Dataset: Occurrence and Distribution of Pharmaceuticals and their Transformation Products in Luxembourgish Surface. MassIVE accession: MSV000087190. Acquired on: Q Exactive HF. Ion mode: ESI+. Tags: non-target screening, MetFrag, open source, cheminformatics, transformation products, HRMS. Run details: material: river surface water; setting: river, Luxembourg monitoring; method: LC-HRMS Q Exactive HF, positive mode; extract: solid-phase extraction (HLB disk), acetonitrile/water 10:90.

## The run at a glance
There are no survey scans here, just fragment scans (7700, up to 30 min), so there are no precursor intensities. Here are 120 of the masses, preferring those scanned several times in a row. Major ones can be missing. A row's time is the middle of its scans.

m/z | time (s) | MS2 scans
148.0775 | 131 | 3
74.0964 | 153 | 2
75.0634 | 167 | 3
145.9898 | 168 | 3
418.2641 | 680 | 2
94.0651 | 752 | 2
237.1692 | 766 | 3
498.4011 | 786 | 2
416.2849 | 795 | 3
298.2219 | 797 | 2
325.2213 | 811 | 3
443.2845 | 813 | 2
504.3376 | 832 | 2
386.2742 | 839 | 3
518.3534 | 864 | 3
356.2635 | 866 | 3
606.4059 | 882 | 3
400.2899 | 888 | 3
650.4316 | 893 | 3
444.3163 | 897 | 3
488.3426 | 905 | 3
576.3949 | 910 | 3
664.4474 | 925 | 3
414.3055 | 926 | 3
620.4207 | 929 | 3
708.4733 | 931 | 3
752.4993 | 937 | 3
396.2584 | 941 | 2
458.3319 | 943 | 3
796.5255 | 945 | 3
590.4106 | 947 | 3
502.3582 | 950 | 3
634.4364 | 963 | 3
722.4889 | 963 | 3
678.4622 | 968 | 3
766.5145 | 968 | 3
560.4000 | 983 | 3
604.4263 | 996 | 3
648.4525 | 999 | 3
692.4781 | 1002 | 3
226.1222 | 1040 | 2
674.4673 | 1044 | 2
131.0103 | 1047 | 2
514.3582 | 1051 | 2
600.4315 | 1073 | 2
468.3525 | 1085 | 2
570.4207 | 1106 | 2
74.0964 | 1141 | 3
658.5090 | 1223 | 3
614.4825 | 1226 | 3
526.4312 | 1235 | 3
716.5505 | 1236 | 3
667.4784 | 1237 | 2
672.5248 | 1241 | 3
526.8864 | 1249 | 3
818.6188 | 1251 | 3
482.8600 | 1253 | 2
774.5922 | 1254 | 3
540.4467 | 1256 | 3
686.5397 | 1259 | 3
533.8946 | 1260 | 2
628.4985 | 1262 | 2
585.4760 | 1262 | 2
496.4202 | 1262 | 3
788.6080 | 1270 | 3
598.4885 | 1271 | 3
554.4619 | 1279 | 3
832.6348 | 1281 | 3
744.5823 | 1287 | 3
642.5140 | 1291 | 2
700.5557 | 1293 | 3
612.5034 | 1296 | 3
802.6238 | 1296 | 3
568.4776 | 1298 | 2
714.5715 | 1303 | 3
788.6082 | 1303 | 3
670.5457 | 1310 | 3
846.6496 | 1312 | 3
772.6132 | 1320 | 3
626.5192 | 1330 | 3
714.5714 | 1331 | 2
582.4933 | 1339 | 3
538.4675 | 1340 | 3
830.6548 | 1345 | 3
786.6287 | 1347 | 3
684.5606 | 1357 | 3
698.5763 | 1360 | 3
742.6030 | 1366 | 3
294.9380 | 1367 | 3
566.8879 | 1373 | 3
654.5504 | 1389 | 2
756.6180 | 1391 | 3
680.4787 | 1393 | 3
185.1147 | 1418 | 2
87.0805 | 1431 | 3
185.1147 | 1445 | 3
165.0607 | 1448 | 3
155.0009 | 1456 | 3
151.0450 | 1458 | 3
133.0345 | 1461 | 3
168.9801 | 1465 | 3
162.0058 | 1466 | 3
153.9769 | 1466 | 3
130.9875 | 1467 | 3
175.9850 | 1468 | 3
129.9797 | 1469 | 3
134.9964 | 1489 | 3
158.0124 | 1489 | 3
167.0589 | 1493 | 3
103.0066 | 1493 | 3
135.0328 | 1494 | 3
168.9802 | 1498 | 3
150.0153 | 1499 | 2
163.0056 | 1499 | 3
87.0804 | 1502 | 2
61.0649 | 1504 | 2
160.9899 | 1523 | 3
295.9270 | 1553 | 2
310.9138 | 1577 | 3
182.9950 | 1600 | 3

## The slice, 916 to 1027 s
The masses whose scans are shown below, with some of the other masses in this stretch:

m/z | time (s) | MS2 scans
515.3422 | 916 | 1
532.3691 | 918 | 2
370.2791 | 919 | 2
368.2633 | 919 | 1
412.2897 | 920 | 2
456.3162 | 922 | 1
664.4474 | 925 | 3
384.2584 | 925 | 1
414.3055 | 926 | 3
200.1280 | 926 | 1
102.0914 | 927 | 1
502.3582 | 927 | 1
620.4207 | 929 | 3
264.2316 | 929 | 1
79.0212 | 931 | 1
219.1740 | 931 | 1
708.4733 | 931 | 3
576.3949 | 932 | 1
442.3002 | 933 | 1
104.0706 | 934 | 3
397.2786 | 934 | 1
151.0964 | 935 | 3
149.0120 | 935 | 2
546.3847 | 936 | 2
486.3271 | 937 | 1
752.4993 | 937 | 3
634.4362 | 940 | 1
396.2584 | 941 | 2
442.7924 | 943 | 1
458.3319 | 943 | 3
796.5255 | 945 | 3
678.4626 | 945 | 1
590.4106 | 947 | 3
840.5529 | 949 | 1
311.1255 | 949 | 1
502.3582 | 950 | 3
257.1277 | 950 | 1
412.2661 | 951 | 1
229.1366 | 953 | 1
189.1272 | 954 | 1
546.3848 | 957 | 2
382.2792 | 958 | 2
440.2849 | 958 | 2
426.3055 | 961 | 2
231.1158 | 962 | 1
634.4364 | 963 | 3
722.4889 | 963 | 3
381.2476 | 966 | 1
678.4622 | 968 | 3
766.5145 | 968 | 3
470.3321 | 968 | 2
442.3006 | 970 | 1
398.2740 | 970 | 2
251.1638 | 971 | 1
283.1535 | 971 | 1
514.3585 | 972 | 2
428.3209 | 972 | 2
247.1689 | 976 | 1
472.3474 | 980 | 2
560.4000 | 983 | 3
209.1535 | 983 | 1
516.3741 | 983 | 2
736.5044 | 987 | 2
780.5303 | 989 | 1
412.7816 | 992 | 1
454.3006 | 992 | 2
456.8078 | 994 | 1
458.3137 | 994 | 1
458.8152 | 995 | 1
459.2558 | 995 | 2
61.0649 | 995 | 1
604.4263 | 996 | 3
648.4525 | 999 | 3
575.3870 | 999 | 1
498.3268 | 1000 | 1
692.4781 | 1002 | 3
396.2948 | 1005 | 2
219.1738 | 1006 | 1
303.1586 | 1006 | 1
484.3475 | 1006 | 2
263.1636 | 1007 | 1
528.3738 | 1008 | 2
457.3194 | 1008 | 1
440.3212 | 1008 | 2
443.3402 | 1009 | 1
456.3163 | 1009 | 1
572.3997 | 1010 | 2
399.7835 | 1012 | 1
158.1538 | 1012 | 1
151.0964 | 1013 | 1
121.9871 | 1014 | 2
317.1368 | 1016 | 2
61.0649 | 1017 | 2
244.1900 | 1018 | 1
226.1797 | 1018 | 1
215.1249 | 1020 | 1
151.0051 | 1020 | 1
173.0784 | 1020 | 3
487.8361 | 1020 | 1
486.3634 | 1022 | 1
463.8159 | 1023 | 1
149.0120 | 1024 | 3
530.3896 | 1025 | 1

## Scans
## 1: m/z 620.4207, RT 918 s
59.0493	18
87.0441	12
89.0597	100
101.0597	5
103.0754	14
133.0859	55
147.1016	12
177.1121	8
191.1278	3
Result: Likely formula C28H58O13 ([M+NH4]+, ion C28H62NO13+). Class: Organooxygen compounds.
Peaks: 59.0493 C3H7O+; 87.0441 C4H7O2+; 89.0597 C4H9O2+; 101.0597 C5H9O2+; 103.0754 C5H11O2+; 133.0859 C6H13O3+; 147.1016 C7H15O3+; 177.1121 C8H17O4+

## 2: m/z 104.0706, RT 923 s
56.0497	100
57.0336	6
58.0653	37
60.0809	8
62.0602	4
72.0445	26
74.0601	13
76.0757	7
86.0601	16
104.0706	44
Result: Likely formula C4H9NO2 ([M+H]+, ion C4H10NO2+).
Peaks: 56.0497 C3H6N+; 57.0336 C3H5O+; 58.0653 C3H8N+; 60.0809 C3H10N+; 62.0602 C2H8NO+; 72.0445 C3H6NO+; 74.0601 C3H8NO+; 76.0757 C3H10NO+; 86.0601 C4H8NO+; 104.0706 C4H10NO2+ precursor

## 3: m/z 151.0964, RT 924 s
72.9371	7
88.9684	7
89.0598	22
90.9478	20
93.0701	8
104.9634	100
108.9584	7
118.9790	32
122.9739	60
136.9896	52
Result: Likely formula C6H14O4 ([M+H]+, ion C6H15O4+). Much of the strong signal is not assigned to this ion.

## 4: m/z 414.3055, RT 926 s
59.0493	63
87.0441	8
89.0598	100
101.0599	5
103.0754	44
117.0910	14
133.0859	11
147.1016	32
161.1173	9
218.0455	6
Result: Likely formula C19H40O8 ([M+NH4]+, ion C19H44NO8+). Class: Organooxygen compounds.
Ranked candidates for C19H40O8 [M+NH4]+: CC(CO)OCC(C)OCC(C)OCC(C)OCC(C)OCCOCCO (in silico) 0.08; CC(O)COC(C)COC(C)COC(C)COC(C)COCCOCCO (in silico) 0.03; other 0.89
Peaks: 59.0493 C3H7O+; 87.0441 C4H7O2+; 89.0598 C4H9O2+; 101.0599 C5H9O2+; 103.0754 C5H11O2+; 117.0910 C6H13O2+; 133.0859 C6H13O3+; 147.1016 C7H15O3+; 161.1173 C8H17O3+

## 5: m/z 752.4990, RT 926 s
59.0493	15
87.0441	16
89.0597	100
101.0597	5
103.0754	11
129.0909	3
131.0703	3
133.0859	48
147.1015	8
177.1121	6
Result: Likely formula C34H70O16 ([M+NH4]+, ion C34H74NO16+). Class: Organooxygen compounds.
Peaks: 59.0493 C3H7O+; 87.0441 C4H7O2+; 89.0597 C4H9O2+; 101.0597 C5H9O2+; 103.0754 C5H11O2+; 133.0859 C6H13O3+; 147.1015 C7H15O3+; 177.1121 C8H17O4+

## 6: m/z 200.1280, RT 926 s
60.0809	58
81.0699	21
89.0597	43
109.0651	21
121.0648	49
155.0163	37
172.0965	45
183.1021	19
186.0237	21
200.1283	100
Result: The ion is C10H18NO3+.
Peaks: 81.0699 C6H9+; 89.0597 C4H9O2+; 109.0651 C7H9O+; 121.0648 C8H9O+; 172.0965 C8H14NO3+; 183.1021 C10H15O3+; 200.1283 C10H18NO3+ precursor

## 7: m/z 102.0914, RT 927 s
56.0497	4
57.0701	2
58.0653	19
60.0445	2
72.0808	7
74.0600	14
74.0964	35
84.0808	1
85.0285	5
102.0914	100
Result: The ion is C5H12NO+.
Peaks: 56.0497 C3H6N+; 57.0701 C4H9+; 58.0653 C3H8N+; 60.0445 C2H6NO+; 72.0808 C4H10N+; 74.0600 C3H8NO+; 74.0964 C4H12N+; 84.0808 C5H10N+; 102.0914 C5H12NO+ precursor

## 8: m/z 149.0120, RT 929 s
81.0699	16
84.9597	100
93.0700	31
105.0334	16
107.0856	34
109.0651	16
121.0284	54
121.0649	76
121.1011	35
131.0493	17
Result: No annotation.

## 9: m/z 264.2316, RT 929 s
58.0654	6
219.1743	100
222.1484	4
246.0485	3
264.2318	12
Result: Tentative composition C17H30NO+.
Peaks: 58.0654 C3H8N+; 219.1743 C15H23O+; 264.2318 C17H30NO+ precursor

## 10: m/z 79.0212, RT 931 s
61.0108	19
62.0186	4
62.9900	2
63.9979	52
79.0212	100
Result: Dimethyl sulfoxide, C[S+](C)[O-]; C2H6OS, [M+H]+. No standard was run.
Ranked candidates for C2H6OS [M+H]+: Dimethyl sulfoxide, C[S+](C)[O-] 0.90; other 0.10
Peaks: 61.0108 C2H5S+; 79.0212 C2H7OS+ precursor

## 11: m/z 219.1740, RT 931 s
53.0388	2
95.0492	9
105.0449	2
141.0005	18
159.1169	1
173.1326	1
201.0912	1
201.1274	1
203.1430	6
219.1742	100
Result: Likely formula C15H22O ([M+H]+, ion C15H23O+).

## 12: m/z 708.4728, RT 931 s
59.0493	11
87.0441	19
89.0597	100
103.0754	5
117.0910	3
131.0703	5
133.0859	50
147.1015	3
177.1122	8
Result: Likely formula C32H66O15 ([M+NH4]+, ion C32H70NO15+).
Peaks: 59.0493 C3H7O+; 87.0441 C4H7O2+; 89.0597 C4H9O2+; 103.0754 C5H11O2+; 131.0703 C6H11O3+; 133.0859 C6H13O3+; 177.1122 C8H17O4+

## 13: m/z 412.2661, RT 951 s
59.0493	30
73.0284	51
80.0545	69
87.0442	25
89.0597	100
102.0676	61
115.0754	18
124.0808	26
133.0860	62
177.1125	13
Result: By mass alone: 89.0597 C4H9O2+, 87.0442 C4H7O2+, 73.0284 C3H5O2+, 59.0493 C3H7O+.

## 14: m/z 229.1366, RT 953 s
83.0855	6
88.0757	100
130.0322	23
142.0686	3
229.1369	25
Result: [M+H]+ of C11H20N2OS, probably N-cyclohexylmorpholine-4-carbothioamide, S=C(NC1CCCCC1)N1CCOCC1.
Ranked candidates for C11H20N2OS [M+H]+: N-cyclohexylmorpholine-4-carbothioamide, S=C(NC1CCCCC1)N1CCOCC1 0.74; other 0.26
Peaks: 83.0855 C6H11+ (*C1CCCCC1); 88.0757 C4H10NO+ (*N1CCOCC1); 130.0322 C5H8NOS+ (*C(=S)N1CCOCC1); 229.1369 C11H21N2OS+ precursor

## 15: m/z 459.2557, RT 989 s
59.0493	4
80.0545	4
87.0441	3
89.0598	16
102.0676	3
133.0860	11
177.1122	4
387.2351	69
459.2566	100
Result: By mass alone: 133.0860 C6H13O3+, 89.0598 C4H9O2+, 59.0493 C3H7O+. Formula candidates: C21H40NaO9+ 0.15.

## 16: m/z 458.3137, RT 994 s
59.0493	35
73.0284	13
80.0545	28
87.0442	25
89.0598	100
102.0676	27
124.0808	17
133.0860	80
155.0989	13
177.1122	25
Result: By mass alone: 133.0860 C6H13O3+, 89.0598 C4H9O2+, 87.0442 C4H7O2+, 73.0284 C3H5O2+, 59.0493 C3H7O+.

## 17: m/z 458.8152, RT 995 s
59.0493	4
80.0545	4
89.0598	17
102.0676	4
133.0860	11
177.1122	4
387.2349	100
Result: By mass alone: 133.0860 C6H13O3+, 89.0598 C4H9O2+.

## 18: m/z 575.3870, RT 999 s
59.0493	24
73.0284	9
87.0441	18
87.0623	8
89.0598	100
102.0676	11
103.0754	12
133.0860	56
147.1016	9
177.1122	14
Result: By mass alone: 133.0860 C6H13O3+, 103.0754 C5H11O2+, 89.0598 C4H9O2+, 87.0441 C4H7O2+, 73.0284 C3H5O2+, 59.0493 C3H7O+.

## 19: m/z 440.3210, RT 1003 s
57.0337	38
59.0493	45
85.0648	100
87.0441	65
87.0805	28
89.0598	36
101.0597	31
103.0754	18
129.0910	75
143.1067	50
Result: Likely formula C21H42O8 ([M+NH4]+, ion C21H46NO8+). Class: Organooxygen compounds.
Peaks: 57.0337 C3H5O+; 59.0493 C3H7O+; 85.0648 C5H9O+; 87.0441 C4H7O2+; 87.0805 C5H11O+; 89.0598 C4H9O2+; 101.0597 C5H9O2+; 103.0754 C5H11O2+; 129.0910 C7H13O2+; 143.1067 C8H15O2+

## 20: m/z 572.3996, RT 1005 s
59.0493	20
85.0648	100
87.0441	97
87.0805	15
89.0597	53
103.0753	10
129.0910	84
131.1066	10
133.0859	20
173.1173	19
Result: Likely formula C27H54O11 ([M+NH4]+, ion C27H58NO11+). Class: Organooxygen compounds.
Peaks: 59.0493 C3H7O+; 85.0648 C5H9O+; 87.0441 C4H7O2+; 87.0805 C5H11O+; 89.0597 C4H9O2+; 103.0753 C5H11O2+; 129.0910 C7H13O2+; 131.1066 C7H15O2+; 133.0859 C6H13O3+; 173.1173 C9H17O3+

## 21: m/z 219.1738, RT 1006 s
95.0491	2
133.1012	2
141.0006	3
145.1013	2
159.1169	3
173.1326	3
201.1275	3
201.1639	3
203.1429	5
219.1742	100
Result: The ion is C15H23O+.
Peaks: 95.0491 C6H7O+; 133.1012 C10H13+; 145.1013 C11H13+; 159.1169 C12H15+; 173.1326 C13H17+; 201.1639 C15H21+; 203.1429 C14H19O+; 219.1742 C15H23O+ precursor

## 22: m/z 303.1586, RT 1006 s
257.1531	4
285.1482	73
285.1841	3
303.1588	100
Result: Likely formula C18H22O4 ([M+H]+, ion C18H23O4+).
Ranked candidates for C18H22O4 [M+H]+: CC1(C)CCCC2(C)c3cc(O)c(C(=O)O)cc3C(=O)CC12 (in silico) 0.05; Compound3 from S.guyanensis, CC1(C)C(=O)CCC2(C)c3cc(O)c(C(=O)O)cc3CCC12 0.05; CC1=C2C=C3CCC4C(C)(C)OC(=O)C4(C)C3CC2OC1=O 0.04; CC1=CC2c3c(cc(C)c(C(=O)O)c3O)OC(C)(C)C2CC1 0.03; other 0.83
Peaks: 257.1531 C17H21O2+; 285.1482 C18H21O3+; 303.1588 C18H23O4+ precursor

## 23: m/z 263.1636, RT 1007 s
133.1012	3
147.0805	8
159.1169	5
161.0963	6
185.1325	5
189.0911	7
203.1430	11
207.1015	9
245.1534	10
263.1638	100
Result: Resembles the [M+H]+ spectrum of Terrecyclic Acid (C=C1C(=O)CC2C3CCC(C(=O)O)C12CC3(C)C, m/z 249.1485); the precursor differs by +CH2. (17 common, 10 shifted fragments) Likely C16H22O3, observed as [M+H]+. Treat the relationship as a lead only.
Peaks: 133.1012 C10H13+; 147.0805 C10H11O+; 159.1169 C12H15+; 161.0963 C11H13O+; 185.1325 C14H17+; 189.0911 C12H13O2+; 203.1430 C14H19O+; 207.1015 C12H15O3+; 245.1534 C16H21O2+; 263.1638 C16H23O3+ precursor

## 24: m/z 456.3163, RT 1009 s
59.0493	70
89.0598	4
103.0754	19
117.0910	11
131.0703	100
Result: Likely formula C21H42O9 ([M+NH4]+, ion C21H46NO9+). Class: Organooxygen compounds.
Ranked candidates for C21H42O9 [M+NH4]+: CC(O)COC(C)COC(C)COC(C)COC(C)COC(C)COC(C)C(=O)O (in silico) 0.15; CC(O)COC(C)COC(C)COC(C)COC(C)COC(C)COCCC(=O)O 0.05; other 0.80
Peaks: 59.0493 C3H7O+; 89.0598 C4H9O2+; 103.0754 C5H11O2+; 117.0910 C6H13O2+; 131.0703 C6H11O3+

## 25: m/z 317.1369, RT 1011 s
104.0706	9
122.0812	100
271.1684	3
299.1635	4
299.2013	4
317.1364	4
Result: By mass alone: 122.0812 C4H12NO3+, 104.0706 C4H10NO2+. Formula candidates: C12H22N4O4P+ 0.10.

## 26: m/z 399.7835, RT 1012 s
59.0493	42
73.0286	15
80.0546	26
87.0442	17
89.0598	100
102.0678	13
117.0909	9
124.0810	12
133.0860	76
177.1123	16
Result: By mass alone: 133.0860 C6H13O3+, 89.0598 C4H9O2+, 87.0442 C4H7O2+, 73.0286 C3H5O2+, 59.0493 C3H7O+.

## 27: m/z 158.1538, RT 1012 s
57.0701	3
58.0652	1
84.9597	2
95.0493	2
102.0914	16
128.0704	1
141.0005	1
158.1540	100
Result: Likely formula C9H19NO ([M+H]+, ion C9H20NO+).
Peaks: 57.0701 C4H9+; 58.0652 C3H8N+; 102.0914 C5H12NO+; 158.1540 C9H20NO+ precursor

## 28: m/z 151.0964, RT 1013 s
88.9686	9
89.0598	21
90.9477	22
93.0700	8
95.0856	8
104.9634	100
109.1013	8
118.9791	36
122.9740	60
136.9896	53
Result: Likely formula C6H14O4 ([M+H]+, ion C6H15O4+). Much of the strong signal is not assigned to this ion.

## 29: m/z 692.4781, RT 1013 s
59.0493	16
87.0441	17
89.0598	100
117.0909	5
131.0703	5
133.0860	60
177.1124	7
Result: Tentative composition C32H70NO14+.
Ranked candidates for C32H66O14 [M+NH4]+: CC(CO)OCC(C)OCC(C)OCC(C)OCC(C)OCC(C)OCCOCCOCCOCCOCCOCCOCCO (in silico) 0.10; other 0.90
Peaks: 59.0493 C3H7O+; 87.0441 C4H7O2+; 89.0598 C4H9O2+; 117.0909 C6H13O2+; 131.0703 C6H11O3+; 133.0860 C6H13O3+; 177.1124 C8H17O4+

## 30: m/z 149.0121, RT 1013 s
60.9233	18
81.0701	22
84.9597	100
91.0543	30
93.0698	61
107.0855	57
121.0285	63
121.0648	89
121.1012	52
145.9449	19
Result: No confident match or formula.

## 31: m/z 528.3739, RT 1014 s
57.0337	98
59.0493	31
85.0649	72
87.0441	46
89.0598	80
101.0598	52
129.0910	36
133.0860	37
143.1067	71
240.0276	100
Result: Likely formula C25H50O10 ([M+NH4]+, ion C25H54NO10+). Class: Organooxygen compounds.
Ranked candidates for C25H50O10 [M+NH4]+: C=CCOCCOCCOCCOCCOCCOCCOCCOCCOCCOCCCC 0.21; other 0.79
Peaks: 57.0337 C3H5O+; 59.0493 C3H7O+; 85.0649 C5H9O+; 87.0441 C4H7O2+; 89.0598 C4H9O2+; 101.0598 C5H9O2+; 129.0910 C7H13O2+; 133.0860 C6H13O3+; 143.1067 C8H15O2+

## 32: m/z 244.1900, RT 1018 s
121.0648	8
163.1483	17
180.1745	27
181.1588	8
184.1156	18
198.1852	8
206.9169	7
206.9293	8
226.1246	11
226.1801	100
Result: Likely formula C13H25NO3 ([M+H]+, ion C13H26NO3+). Class: Fatty Acyls.
Ranked candidates for C13H25NO3 [M+H]+: 13-amino-13-oxotridecanoic acid, NC(=O)CCCCCCCCCCCC(=O)O (in silico) 0.21; other 0.79
Peaks: 121.0648 C8H9O+; 163.1483 C12H19+; 180.1745 C12H22N+; 181.1588 C12H21O+; 198.1852 C12H24NO+; 226.1801 C13H24NO2+

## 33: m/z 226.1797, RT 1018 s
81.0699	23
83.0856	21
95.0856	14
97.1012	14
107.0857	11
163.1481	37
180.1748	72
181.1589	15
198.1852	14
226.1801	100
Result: Comes out with scan 32, and the two masses fit one molecule, C13H25NO3, as [M+H]+ there and [M+H-H2O]+ here. That would make the ion C13H24NO2+.
Peaks: 81.0699 C6H9+; 83.0856 C6H11+; 95.0856 C7H11+; 97.1012 C7H13+; 107.0857 C8H11+; 163.1481 C12H19+; 180.1748 C12H22N+; 181.1589 C12H21O+; 198.1852 C12H24NO+; 226.1801 C13H24NO2+ precursor

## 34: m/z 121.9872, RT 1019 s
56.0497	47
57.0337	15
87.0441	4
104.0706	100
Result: Unknown.

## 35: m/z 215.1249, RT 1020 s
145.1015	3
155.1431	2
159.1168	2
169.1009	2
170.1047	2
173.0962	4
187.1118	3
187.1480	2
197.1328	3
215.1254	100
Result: Tentative composition C14H16NO+. What was isolated is the M+1 isotope of that ion.

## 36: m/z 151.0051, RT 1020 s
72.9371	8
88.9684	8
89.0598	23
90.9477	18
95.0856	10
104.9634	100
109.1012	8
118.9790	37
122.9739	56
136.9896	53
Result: Reads as inorganic or metal-containing ion.

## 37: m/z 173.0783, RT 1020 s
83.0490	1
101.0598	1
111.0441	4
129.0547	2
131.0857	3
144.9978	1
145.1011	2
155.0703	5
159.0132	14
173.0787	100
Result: Tentative composition C6H14NaO4+. This ion alone may not settle the call.

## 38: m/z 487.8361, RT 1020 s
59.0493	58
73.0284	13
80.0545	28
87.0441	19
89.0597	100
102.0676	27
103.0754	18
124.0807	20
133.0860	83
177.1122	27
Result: By mass alone: 133.0860 C6H13O3+, 103.0754 C5H11O2+, 89.0597 C4H9O2+, 87.0441 C4H7O2+, 73.0284 C3H5O2+, 59.0493 C3H7O+.

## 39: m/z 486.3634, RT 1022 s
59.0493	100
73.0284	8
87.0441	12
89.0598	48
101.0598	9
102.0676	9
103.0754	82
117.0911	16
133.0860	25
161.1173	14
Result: Likely formula C23H48O9 ([M+NH4]+, ion C23H52NO9+). Class: Organooxygen compounds.
Ranked candidates for C23H48O9 [M+NH4]+: CC(O)COC(C)COC(C)COC(C)COC(C)COC(C)COC(C)COCCO (in silico) 0.09; CC(CO)OCC(C)OCC(C)OCC(C)OCC(C)OCC(C)OCC(C)OCCO (in silico) 0.03; other 0.88
Peaks: 59.0493 C3H7O+; 73.0284 C3H5O2+; 87.0441 C4H7O2+; 89.0598 C4H9O2+; 101.0598 C5H9O2+; 103.0754 C5H11O2+; 117.0911 C6H13O2+; 133.0860 C6H13O3+; 161.1173 C8H17O3+

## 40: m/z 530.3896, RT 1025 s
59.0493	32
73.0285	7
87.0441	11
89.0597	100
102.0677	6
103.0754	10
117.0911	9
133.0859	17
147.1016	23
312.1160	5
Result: Tentative composition C25H56NO10+.
Ranked candidates for C25H52O10 [M+NH4]+: CCCCCCOCCOCCOCCOCCOCCOCCOCCOCCOCCOC 0.44; other 0.56
Peaks: 59.0493 C3H7O+; 73.0285 C3H5O2+; 87.0441 C4H7O2+; 89.0597 C4H9O2+; 103.0754 C5H11O2+; 117.0911 C6H13O2+; 133.0859 C6H13O3+; 147.1016 C7H15O3+

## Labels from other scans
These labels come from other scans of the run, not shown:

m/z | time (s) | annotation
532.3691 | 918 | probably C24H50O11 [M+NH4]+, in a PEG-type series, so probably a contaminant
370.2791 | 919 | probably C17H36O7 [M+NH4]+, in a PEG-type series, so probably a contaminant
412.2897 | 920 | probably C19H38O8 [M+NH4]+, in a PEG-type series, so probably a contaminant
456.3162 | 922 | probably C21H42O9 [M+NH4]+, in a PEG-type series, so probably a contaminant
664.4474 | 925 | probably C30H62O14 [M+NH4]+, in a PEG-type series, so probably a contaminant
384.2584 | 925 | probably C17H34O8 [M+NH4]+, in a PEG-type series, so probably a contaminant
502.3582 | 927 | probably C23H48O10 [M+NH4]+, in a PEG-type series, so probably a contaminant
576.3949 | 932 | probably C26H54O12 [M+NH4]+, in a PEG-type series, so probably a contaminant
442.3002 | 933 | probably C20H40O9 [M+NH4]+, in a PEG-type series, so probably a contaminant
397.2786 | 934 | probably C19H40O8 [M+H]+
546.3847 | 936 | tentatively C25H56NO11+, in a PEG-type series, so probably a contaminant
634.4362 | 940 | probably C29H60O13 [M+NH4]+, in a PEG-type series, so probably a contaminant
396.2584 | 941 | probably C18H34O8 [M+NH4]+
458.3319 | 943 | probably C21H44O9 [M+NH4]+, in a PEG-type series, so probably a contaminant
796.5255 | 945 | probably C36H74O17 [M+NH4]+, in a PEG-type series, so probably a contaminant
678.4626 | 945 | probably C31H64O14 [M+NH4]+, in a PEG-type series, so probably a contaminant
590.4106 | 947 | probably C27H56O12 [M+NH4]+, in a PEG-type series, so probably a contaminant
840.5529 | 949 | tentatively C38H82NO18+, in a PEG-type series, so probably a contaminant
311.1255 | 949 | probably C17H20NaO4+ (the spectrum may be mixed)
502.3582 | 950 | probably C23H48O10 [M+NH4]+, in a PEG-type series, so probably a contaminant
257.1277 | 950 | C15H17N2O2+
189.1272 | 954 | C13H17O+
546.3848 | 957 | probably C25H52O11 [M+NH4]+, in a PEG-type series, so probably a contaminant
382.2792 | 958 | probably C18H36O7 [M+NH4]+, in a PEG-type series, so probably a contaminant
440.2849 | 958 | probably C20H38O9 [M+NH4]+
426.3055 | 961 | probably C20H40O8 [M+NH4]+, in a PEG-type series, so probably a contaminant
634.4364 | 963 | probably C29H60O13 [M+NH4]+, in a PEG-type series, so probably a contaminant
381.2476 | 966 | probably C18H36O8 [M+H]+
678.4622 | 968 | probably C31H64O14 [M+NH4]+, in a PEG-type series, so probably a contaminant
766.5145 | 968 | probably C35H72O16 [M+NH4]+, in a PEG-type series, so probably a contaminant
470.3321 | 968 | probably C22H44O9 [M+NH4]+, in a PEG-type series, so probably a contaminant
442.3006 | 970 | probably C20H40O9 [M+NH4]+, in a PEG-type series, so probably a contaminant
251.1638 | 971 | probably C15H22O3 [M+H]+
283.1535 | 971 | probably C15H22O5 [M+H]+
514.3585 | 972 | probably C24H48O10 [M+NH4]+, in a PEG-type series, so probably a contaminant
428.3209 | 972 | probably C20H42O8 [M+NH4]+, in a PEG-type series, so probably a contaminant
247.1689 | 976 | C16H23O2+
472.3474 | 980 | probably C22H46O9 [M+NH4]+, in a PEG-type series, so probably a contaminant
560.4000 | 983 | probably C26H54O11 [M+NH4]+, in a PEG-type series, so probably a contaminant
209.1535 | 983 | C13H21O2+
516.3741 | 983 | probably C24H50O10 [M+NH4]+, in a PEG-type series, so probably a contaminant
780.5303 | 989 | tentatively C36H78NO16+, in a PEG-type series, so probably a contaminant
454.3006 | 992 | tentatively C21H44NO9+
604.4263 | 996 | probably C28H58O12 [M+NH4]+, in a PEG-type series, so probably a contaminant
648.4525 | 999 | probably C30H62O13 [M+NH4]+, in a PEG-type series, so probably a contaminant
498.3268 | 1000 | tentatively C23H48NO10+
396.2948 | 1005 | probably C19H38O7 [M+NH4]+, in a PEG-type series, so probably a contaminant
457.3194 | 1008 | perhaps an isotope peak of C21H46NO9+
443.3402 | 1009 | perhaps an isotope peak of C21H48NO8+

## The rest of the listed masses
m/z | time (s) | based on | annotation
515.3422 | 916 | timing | probably [M+H]+ of the molecule that gives 532.3691 (C24H50O11), in a PEG-type series, so probably a contaminant
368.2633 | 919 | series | likely a PEG-type polymer or detergent, one of a series with steps of C2H4O
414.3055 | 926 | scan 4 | probably C19H40O8 [M+NH4]+, in a PEG-type series, so probably a contaminant
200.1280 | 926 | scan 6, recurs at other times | C10H18NO3+ (perhaps background, or a peak's tail)
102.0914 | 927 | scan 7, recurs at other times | C5H12NO+ (perhaps background, or a peak's tail)
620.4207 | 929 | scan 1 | probably C28H58O13 [M+NH4]+, in a PEG-type series, so probably a contaminant
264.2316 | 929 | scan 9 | tentatively C17H30NO+
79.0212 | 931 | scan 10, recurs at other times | Dimethyl sulfoxide, C2H6OS [M+H]+, usually a lab contaminant (perhaps background, or a peak's tail)
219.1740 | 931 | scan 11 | probably C15H22O [M+H]+
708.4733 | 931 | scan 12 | probably C32H66O15 [M+NH4]+, in a PEG-type series, so probably a contaminant
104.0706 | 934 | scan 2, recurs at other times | probably C4H9NO2 [M+H]+ (perhaps background, or a peak's tail)
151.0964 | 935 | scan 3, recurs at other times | probably C6H14O4 [M+H]+ (the spectrum may be mixed) (perhaps background, or a peak's tail)
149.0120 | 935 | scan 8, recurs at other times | unlabelled (perhaps background, or a peak's tail)
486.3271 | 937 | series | likely a PEG-type polymer or detergent, one of a series with steps of C2H4O
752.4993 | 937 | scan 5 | probably C34H70O16 [M+NH4]+, in a PEG-type series, so probably a contaminant
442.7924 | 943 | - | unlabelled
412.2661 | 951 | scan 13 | unlabelled
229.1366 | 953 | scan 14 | likely N-cyclohexylmorpholine-4-carbothioamide, C11H20N2OS [M+H]+, usually a lab contaminant
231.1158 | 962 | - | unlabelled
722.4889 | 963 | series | likely a PEG-type polymer or detergent, one of a series with steps of C2H4O
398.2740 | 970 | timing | probably [M+NH4]+ of the molecule that gives 381.2476 (C18H36O8)
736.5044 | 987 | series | likely a PEG-type polymer or detergent, one of a series with steps of C2H4O
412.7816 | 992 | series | likely a PEG-type polymer or detergent, one of a series with steps of C2H4O
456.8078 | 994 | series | likely a PEG-type polymer or detergent, one of a series with steps of C2H4O
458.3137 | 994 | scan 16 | unlabelled
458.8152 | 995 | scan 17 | unlabelled
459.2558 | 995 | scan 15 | unlabelled
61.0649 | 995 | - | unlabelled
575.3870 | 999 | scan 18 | unlabelled
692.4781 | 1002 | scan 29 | tentatively C32H70NO14+, in a PEG-type series, so probably a contaminant
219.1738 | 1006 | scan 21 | C15H23O+
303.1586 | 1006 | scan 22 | probably C18H22O4 [M+H]+
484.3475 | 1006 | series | likely a PEG-type polymer or detergent, one of a series with steps of C2H4O
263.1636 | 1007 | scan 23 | probably C16H22O3 [M+H]+
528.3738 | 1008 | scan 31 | probably C25H50O10 [M+NH4]+, in a PEG-type series, so probably a contaminant
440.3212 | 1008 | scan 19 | probably C21H42O8 [M+NH4]+, in a PEG-type series, so probably a contaminant
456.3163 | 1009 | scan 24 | probably C21H42O9 [M+NH4]+
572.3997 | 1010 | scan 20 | probably C27H54O11 [M+NH4]+, in a PEG-type series, so probably a contaminant
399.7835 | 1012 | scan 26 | unlabelled
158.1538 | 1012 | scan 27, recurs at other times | probably C9H19NO [M+H]+ (perhaps background, or a peak's tail)
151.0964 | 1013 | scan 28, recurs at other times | probably C6H14O4 [M+H]+ (the spectrum may be mixed) (perhaps background, or a peak's tail)
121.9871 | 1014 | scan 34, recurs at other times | unlabelled (perhaps background, or a peak's tail)
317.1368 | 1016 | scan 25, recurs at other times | unlabelled (perhaps background, or a peak's tail)
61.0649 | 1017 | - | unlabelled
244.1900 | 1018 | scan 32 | probably C13H25NO3 [M+H]+
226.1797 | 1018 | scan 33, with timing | probably [M+H-H2O]+ of the molecule that gives 244.1900 (C13H25NO3)
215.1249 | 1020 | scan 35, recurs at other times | perhaps an isotope peak of C14H16NO+ (perhaps background, or a peak's tail)
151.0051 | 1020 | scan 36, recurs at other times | probably an inorganic or metal-containing ion (perhaps background, or a peak's tail)
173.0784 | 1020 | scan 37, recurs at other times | tentatively C6H14NaO4+ (perhaps background, or a peak's tail)
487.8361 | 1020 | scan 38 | unlabelled
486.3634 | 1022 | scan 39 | probably C23H48O9 [M+NH4]+, in a PEG-type series, so probably a contaminant
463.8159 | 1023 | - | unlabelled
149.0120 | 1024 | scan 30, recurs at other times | unlabelled (perhaps background, or a peak's tail)
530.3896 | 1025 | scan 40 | tentatively C25H56NO10+, in a PEG-type series, so probably a contaminant

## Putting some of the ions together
- At 918 s, 2 masses probably come from one molecule, C24H50O11, in a PEG-type series, so probably a contaminant: 532.3691 [M+NH4]+ and 515.3422 [M+H]+.
- At 966 s, 2 masses probably come from one molecule, C18H36O8: 381.2476 [M+H]+ and 398.2740 [M+NH4]+.
- At 1018 s, 2 masses probably come from one molecule, C13H25NO3: 244.1900 [M+H]+ and 226.1797 [M+H-H2O]+.